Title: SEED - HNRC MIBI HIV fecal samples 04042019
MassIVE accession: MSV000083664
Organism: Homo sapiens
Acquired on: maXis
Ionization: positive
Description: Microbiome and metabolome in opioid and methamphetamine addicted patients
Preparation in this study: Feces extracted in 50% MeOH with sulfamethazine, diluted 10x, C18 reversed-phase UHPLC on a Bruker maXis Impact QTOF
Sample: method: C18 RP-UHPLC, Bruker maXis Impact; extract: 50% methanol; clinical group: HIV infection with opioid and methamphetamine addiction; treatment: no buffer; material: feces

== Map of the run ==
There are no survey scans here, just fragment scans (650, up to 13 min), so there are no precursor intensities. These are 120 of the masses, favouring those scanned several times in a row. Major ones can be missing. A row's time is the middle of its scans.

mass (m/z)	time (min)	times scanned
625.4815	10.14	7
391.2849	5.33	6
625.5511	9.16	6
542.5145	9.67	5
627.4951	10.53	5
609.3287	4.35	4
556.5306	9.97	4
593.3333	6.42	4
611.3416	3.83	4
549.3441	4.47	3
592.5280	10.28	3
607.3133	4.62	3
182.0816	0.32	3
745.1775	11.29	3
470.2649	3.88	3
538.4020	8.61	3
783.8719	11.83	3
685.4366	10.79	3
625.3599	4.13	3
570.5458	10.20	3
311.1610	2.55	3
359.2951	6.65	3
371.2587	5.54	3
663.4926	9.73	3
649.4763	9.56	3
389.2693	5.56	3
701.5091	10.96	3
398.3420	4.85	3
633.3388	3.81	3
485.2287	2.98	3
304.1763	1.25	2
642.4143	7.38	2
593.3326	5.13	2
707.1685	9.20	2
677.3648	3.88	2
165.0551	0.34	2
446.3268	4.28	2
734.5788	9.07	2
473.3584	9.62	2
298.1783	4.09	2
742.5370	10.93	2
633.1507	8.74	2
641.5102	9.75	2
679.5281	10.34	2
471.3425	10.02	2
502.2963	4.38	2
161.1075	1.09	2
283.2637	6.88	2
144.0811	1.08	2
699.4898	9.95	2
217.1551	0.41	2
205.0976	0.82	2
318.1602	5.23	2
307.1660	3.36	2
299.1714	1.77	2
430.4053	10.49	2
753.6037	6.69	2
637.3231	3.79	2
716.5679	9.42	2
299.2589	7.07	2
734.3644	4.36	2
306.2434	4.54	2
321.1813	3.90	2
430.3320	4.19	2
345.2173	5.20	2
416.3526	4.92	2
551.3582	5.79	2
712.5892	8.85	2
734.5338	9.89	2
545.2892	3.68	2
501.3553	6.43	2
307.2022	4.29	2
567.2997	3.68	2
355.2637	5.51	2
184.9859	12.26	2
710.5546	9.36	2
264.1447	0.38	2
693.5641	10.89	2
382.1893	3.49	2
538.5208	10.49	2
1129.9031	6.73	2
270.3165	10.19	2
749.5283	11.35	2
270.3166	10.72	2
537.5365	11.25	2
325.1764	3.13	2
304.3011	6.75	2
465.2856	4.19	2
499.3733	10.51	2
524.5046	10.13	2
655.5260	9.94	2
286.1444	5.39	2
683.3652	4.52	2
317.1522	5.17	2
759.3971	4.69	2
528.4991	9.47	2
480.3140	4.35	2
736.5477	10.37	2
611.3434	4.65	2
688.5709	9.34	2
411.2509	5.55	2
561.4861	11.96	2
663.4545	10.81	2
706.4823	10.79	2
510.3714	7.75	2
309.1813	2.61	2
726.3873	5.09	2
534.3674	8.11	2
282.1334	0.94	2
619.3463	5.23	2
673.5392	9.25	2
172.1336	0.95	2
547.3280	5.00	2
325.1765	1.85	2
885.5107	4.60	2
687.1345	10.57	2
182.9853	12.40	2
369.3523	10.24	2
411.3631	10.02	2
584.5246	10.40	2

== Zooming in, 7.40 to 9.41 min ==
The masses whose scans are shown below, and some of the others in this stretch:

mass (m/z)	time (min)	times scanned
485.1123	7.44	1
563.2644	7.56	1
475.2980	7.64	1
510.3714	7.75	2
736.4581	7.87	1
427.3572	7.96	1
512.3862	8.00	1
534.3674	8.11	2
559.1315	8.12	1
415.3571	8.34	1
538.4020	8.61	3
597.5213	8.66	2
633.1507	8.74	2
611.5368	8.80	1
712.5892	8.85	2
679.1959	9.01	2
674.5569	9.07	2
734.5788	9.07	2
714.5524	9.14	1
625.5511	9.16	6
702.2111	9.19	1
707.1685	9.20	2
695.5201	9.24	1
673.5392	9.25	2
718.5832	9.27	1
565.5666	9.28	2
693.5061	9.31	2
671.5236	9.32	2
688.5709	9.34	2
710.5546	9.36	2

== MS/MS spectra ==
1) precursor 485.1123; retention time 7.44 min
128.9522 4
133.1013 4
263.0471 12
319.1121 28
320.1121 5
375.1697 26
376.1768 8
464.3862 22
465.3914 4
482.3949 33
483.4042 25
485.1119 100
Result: Ion formula probably C23H21F3N2NaO3S+. Another ion of the same compound would help confirm this.

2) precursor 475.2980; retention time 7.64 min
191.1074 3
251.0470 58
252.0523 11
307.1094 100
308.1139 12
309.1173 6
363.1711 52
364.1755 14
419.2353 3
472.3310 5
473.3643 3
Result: Ion C28H44O4P+, likely [M+H]+ of C28H43O4P; structure open. (p = 0.90). Likely class: Organic phosphoric acids and derivatives.
Annotated peaks:
- 251.0470 = C12H12O4P+
- 307.1094 = C16H20O4P+

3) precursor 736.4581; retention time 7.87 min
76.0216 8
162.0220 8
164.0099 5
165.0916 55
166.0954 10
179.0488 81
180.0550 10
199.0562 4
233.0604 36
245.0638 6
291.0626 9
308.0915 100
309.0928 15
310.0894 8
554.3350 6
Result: Ion C39H66N3O8S+, likely [M+H]+ of C39H65N3O8S; structure open. (p = 0.90).
Annotated peaks:
- 76.0216 = C2H6NS+
- 162.0220 = C5H8NO3S+
- 165.0916 = C10H13O2+
- 245.0638 = C14H13O2S+
- 291.0626 = C13H11N2O6+
- 310.0894 = C18H16NO2S+

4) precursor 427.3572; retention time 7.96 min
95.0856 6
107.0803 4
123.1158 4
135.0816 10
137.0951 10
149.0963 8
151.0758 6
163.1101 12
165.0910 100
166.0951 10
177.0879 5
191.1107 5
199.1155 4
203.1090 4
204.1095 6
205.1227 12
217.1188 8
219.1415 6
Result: Ion C29H47O2+, likely [M+H]+ of C29H46O2; structure open. (p = 0.70). Likely class: Prenol lipids. This scan alone may not settle the call.
Annotated peaks:
- 95.0856 = C7H11+
- 135.0816 = C9H11O+
- 149.0963 = C10H13O+
- 151.0758 = C9H11O2+
- 165.0910 = C10H13O2+
- 205.1227 = C13H17O2+

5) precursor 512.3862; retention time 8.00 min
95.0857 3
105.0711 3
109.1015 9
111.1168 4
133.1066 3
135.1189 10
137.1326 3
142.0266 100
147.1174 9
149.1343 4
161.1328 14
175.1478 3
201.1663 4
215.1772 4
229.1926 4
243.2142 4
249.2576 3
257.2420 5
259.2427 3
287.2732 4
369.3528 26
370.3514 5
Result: Ion C29H55NO4P+, likely [M+H]+ of C29H54NO4P; structure open. (p = 0.79). Likely class: Steroids and steroid derivatives.
Structure candidates for C29H54NO4P [M+H]+, most likely first:
- CC(C)CCCC(C)C1CCC2C3CCC4CC(OP(=O)(O)OCCN)CCC4(C)C3CCC12C (in silico) 0.16
- none of these 0.84
Annotated peaks:
- 109.1015 = C8H13+
- 111.1168 = C8H15+
- 142.0266 = C2H9NO4P+
- 147.1174 = C11H15+
- 161.1328 = C12H17+
- 369.3528 = C27H45+

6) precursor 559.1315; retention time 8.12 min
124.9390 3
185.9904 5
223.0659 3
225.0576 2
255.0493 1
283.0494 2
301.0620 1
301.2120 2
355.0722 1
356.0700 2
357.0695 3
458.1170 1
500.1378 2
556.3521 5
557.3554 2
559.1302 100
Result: Likely siloxane background ion. This scan alone may not settle the call. (p = 0.93)

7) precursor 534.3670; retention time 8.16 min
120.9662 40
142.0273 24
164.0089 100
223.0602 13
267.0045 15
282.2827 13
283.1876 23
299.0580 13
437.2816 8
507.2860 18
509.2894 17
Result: Ion C29H54NNaO4P+, likely [M+Na]+ of C29H54NO4P; structure open.

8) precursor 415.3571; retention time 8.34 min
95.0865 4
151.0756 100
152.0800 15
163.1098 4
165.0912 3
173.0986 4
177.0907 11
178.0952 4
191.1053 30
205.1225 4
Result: Ion C28H47O2+, likely [M+H]+ of C28H46O2; structure open. (p = 0.70). Likely class: Prenol lipids.
Structure candidates for C28H46O2 [M+H]+, most likely first:
- CC(C)=CCCC(C)CCCC(C)CCCC1(C)CCc2cc(O)c(C)c(C)c2O1 0.28
- CC(C)=CCCC(C)CCCC(C)CCCC1(C)CCc2c(C)c(O)cc(C)c2O1 0.13
- none of these 0.59
Annotated peaks:
- 151.0756 = C9H11O2+
- 177.0907 = C11H13O2+
- 205.1225 = C13H17O2+

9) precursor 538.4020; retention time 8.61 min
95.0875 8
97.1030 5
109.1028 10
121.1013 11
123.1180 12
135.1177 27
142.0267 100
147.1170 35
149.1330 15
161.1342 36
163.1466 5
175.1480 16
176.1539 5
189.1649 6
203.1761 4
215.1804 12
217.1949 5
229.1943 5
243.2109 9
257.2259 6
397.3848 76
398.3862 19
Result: [M+H]+ of C31H56NO4P, probably CCC(CCC(C)C1CCC2C3CC=C4CC(OP(=O)(O)OCCN)CCC4(C)C3CCC12C)C(C)C. (p = 0.74). Likely class: Steroids and steroid derivatives.
Structure candidates for C31H56NO4P [M+H]+, most likely first:
- CCC(CCC(C)C1CCC2C3CC=C4CC(OP(=O)(O)OCCN)CCC4(C)C3CCC12C)C(C)C 0.74
- none of these 0.26
Annotated peaks:
- 121.1013 = C9H13+
- 123.1180 = C9H15+
- 135.1177 = C10H15+
- 142.0267 = C2H9NO4P+
- 147.1170 = C11H15+
- 149.1330 = C11H17+
- 175.1480 = C13H19+
- 189.1649 = C14H21+
- 215.1804 = C16H23+
- 217.1949 = C16H25+
- 243.2109 = C18H27+
- 397.3848 = C29H49+

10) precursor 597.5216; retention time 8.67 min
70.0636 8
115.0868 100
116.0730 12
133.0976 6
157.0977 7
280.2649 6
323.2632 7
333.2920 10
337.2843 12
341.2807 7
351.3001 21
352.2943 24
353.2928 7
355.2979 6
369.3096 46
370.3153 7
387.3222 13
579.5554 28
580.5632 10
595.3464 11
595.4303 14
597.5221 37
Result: The ion is C35H69N2O5+. This scan alone may not settle the call.

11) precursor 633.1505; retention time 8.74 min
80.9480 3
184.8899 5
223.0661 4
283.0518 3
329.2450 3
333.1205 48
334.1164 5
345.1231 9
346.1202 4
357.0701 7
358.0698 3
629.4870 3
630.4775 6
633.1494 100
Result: Likely siloxane background ion. This scan alone may not settle the call. (p = 0.93)

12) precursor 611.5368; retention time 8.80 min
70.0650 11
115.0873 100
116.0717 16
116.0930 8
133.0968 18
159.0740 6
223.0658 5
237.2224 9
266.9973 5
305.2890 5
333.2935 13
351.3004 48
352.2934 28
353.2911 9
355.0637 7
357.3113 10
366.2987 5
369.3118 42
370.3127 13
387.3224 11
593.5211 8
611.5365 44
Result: Ion C36H71N2O5+, likely [M+H]+ of C36H70N2O5; structure open. (p = 0.96). Likely class: Carboxylic acids and derivatives.
Structure candidates for C36H70N2O5 [M+H]+, most likely first:
- CCCCCCCCCCCCCC(CC(=O)NC(CCCN)C(=O)O)OC(=O)CCCCCCCCCCCC(C)C (in silico) 0.08
- CCCCCCCCCCCCCCC(=O)OC(CCCCCCCCCCCCC)CC(=O)NC(CCCN)C(=O)O (in silico) 0.03
- CC(C)CCCCCCCCCCCC(=O)OC(CCCCCCCCCCC(C)C)CC(=O)NC(CCCN)C(=O)O (in silico) 0.03
- none of these 0.86
Annotated peaks:
- 70.0650 = C4H8N+
- 115.0873 = C5H11N2O+
- 116.0717 = C5H10NO2+
- 133.0968 = C5H13N2O2+
- 237.2224 = C16H29O+
- 351.3004 = C21H39N2O2+
- 357.3113 = C20H41N2O3+
- 369.3118 = C21H41N2O3+
- 387.3224 = C21H43N2O4+
- 611.5365 = C36H71N2O5+ precursor

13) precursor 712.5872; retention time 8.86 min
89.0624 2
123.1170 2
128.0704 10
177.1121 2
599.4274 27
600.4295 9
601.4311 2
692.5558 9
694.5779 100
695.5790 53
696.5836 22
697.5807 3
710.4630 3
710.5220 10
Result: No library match. Formula: undetermined. Precursor loses H2O to 694.5779. Small ions: 128.0704 C6H10NO2+.

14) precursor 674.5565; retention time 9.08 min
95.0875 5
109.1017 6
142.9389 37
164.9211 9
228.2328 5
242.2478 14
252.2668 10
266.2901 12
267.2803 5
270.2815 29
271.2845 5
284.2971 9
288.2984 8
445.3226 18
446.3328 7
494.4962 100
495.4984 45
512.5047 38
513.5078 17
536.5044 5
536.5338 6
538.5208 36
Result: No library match. Formula: undetermined. Precursor loses C6H10O5 to 512.5047. Small ions: 109.1017 C8H13+.

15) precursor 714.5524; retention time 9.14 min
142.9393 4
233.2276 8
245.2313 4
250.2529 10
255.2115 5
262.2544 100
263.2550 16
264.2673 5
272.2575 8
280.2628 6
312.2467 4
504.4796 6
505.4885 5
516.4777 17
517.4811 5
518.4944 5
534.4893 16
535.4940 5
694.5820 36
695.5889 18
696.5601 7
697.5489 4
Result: Tentatively the lipid HexCer 34:2;O3 (C40H75NO9, [M+H]+). (p = 0.51).
Annotated peaks:
- 233.2276 = C17H29+
- 250.2529 = C17H32N+
- 255.2115 = C19H27+
- 262.2544 = C18H32N+
- 504.4796 = C33H62NO2+
- 516.4777 = C34H62NO2+
- 518.4944 = C34H64NO2+
- 534.4893 = C34H64NO3+

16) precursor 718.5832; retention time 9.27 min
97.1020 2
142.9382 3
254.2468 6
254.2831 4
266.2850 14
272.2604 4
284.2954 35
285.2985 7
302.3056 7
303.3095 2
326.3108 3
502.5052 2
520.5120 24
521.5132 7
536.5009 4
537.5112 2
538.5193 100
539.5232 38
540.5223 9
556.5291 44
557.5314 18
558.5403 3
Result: Probably HexCer 34:0;O3, C40H79NO9, as [M+H]+. (p = 0.76).
Annotated peaks:
- 266.2850 = C18H36N+
- 284.2954 = C18H38NO+
- 302.3056 = C18H40NO2+
- 538.5193 = C34H68NO3+
- 556.5291 = C34H70NO4+

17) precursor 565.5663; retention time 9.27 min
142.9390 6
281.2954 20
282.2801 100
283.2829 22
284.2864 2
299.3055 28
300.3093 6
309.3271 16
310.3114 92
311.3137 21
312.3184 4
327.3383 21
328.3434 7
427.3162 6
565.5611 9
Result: Likely N-[2-(hexadecanoylamino)ethyl]octadecanamide, CCCCCCCCCCCCCCCCCC(=O)NCCNC(=O)CCCCCCCCCCCCCCC or a close isomer (C36H72N2O2, [M+H]+). (p = 0.73). Likely class: Fatty Acyls.
Annotated peaks:
- 281.2954 = C18H37N2+
- 282.2801 = C18H36NO+
- 299.3055 = C18H39N2O+
- 309.3271 = C20H41N2+
- 310.3114 = C20H40NO+
- 327.3383 = C20H43N2O+
- 565.5611 = C36H73N2O2+ precursor

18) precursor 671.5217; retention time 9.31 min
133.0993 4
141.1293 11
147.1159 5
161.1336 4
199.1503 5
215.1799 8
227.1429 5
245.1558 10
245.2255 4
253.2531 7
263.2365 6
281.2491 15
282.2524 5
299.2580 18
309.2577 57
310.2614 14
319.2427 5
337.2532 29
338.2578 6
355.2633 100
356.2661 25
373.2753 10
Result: Ion C42H71O6+, likely [M+H]+ of C42H70O6; structure open. (p = 0.93). Likely class: Steroids and steroid derivatives.
Annotated peaks:
- 161.1336 = C12H17+
- 215.1799 = C16H23+
- 227.1429 = C16H19O+
- 253.2531 = C17H33O+
- 263.2365 = C18H31O+
- 281.2491 = C18H33O2+
- 299.2580 = C18H35O3+
- 309.2577 = C23H33+
- 319.2427 = C24H31+
- 337.2532 = C24H33O+
- 355.2633 = C24H35O2+
- 373.2753 = C24H37O3+

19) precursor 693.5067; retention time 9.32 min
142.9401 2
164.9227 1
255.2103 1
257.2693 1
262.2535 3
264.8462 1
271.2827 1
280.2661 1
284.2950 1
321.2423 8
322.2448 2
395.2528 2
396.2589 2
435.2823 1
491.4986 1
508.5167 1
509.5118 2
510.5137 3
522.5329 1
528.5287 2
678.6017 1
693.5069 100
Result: Appears at about the same time as scan 18, and together they fit one molecule, C42H70O6, as [M+H]+ there and [M+Na]+ here. That would make the ion C42H70NaO6+.

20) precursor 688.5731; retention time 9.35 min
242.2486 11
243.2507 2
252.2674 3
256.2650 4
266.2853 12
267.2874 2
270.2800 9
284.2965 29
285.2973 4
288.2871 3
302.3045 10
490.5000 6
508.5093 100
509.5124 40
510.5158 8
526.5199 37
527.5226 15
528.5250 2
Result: Ion C39H78NO8+, likely [M+H]+ of C39H77NO8; structure open. (p = 0.97). Likely class: Sphingolipids.
Annotated peaks:
- 242.2486 = C15H32NO+
- 266.2853 = C18H36N+
- 270.2800 = C17H36NO+
- 490.5000 = C33H64NO+
- 508.5093 = C33H66NO2+
- 526.5199 = C33H68NO3+

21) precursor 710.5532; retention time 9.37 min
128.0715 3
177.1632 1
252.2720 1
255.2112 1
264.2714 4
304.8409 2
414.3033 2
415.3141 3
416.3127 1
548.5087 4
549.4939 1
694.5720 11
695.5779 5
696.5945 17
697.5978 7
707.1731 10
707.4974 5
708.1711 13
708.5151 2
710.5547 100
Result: Comes out with scan 20, and the two masses fit one molecule, C39H77NO8, as [M+H]+ there and [M+Na]+ here. That would make the ion C39H77NNaO8+.

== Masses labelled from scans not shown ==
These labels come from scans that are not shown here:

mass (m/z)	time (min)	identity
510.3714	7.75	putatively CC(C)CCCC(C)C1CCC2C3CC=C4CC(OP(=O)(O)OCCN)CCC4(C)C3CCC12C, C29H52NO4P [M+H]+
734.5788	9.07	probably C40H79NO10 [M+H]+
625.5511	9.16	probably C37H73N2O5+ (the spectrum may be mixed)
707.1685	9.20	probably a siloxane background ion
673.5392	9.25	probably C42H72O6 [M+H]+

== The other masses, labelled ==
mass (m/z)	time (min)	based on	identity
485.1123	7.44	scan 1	tentatively C23H21F3N2NaO3S+
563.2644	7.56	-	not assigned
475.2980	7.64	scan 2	probably C28H43O4P [M+H]+
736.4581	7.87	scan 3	probably C39H65N3O8S [M+H]+
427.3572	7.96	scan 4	probably C29H46O2 [M+H]+
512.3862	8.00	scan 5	probably C29H54NO4P [M+H]+
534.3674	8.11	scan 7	probably C29H54NO4P [M+Na]+
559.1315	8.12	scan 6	probably a siloxane background ion
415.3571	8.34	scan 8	probably C28H46O2 [M+H]+
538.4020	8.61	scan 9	likely CCC(CCC(C)C1CCC2C3CC=C4CC(OP(=O)(O)OCCN)CCC4(C)C3CCC12C)C(C)C, C31H56NO4P [M+H]+
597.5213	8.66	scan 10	probably C35H69N2O5+
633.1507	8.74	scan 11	probably a siloxane background ion
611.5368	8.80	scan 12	probably C36H70N2O5 [M+H]+
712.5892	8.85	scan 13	not assigned
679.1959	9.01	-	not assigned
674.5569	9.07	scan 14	not assigned
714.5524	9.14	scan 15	tentatively HexCer 34:2;O3, C40H75NO9 [M+H]+
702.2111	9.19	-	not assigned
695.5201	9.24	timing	probably [M+Na]+ of the molecule that gives 673.5392 (C42H72O6)
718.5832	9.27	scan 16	likely HexCer 34:0;O3, C40H79NO9 [M+H]+
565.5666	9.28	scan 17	likely N-[2-(hexadecanoylamino)ethyl]octadecanamide or an isomer, C36H72N2O2 [M+H]+, usually a lab contaminant
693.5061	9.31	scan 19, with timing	probably [M+Na]+ of the molecule that gives 671.5236 (C42H70O6)
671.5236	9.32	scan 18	probably C42H70O6 [M+H]+
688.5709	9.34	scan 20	probably C39H77NO8 [M+H]+
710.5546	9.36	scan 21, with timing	probably [M+Na]+ of the molecule that gives 688.5709 (C39H77NO8)

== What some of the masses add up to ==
- At 9.25 min, 2 masses probably come from one molecule, C42H72O6: 673.5392 [M+H]+ and 695.5201 [M+Na]+.
- At 9.32 min, 2 masses probably come from one molecule, C42H70O6: 671.5236 [M+H]+ and 693.5061 [M+Na]+.
- At 9.34 min, 2 masses probably come from one molecule, C39H77NO8: 688.5709 [M+H]+ and 710.5546 [M+Na]+.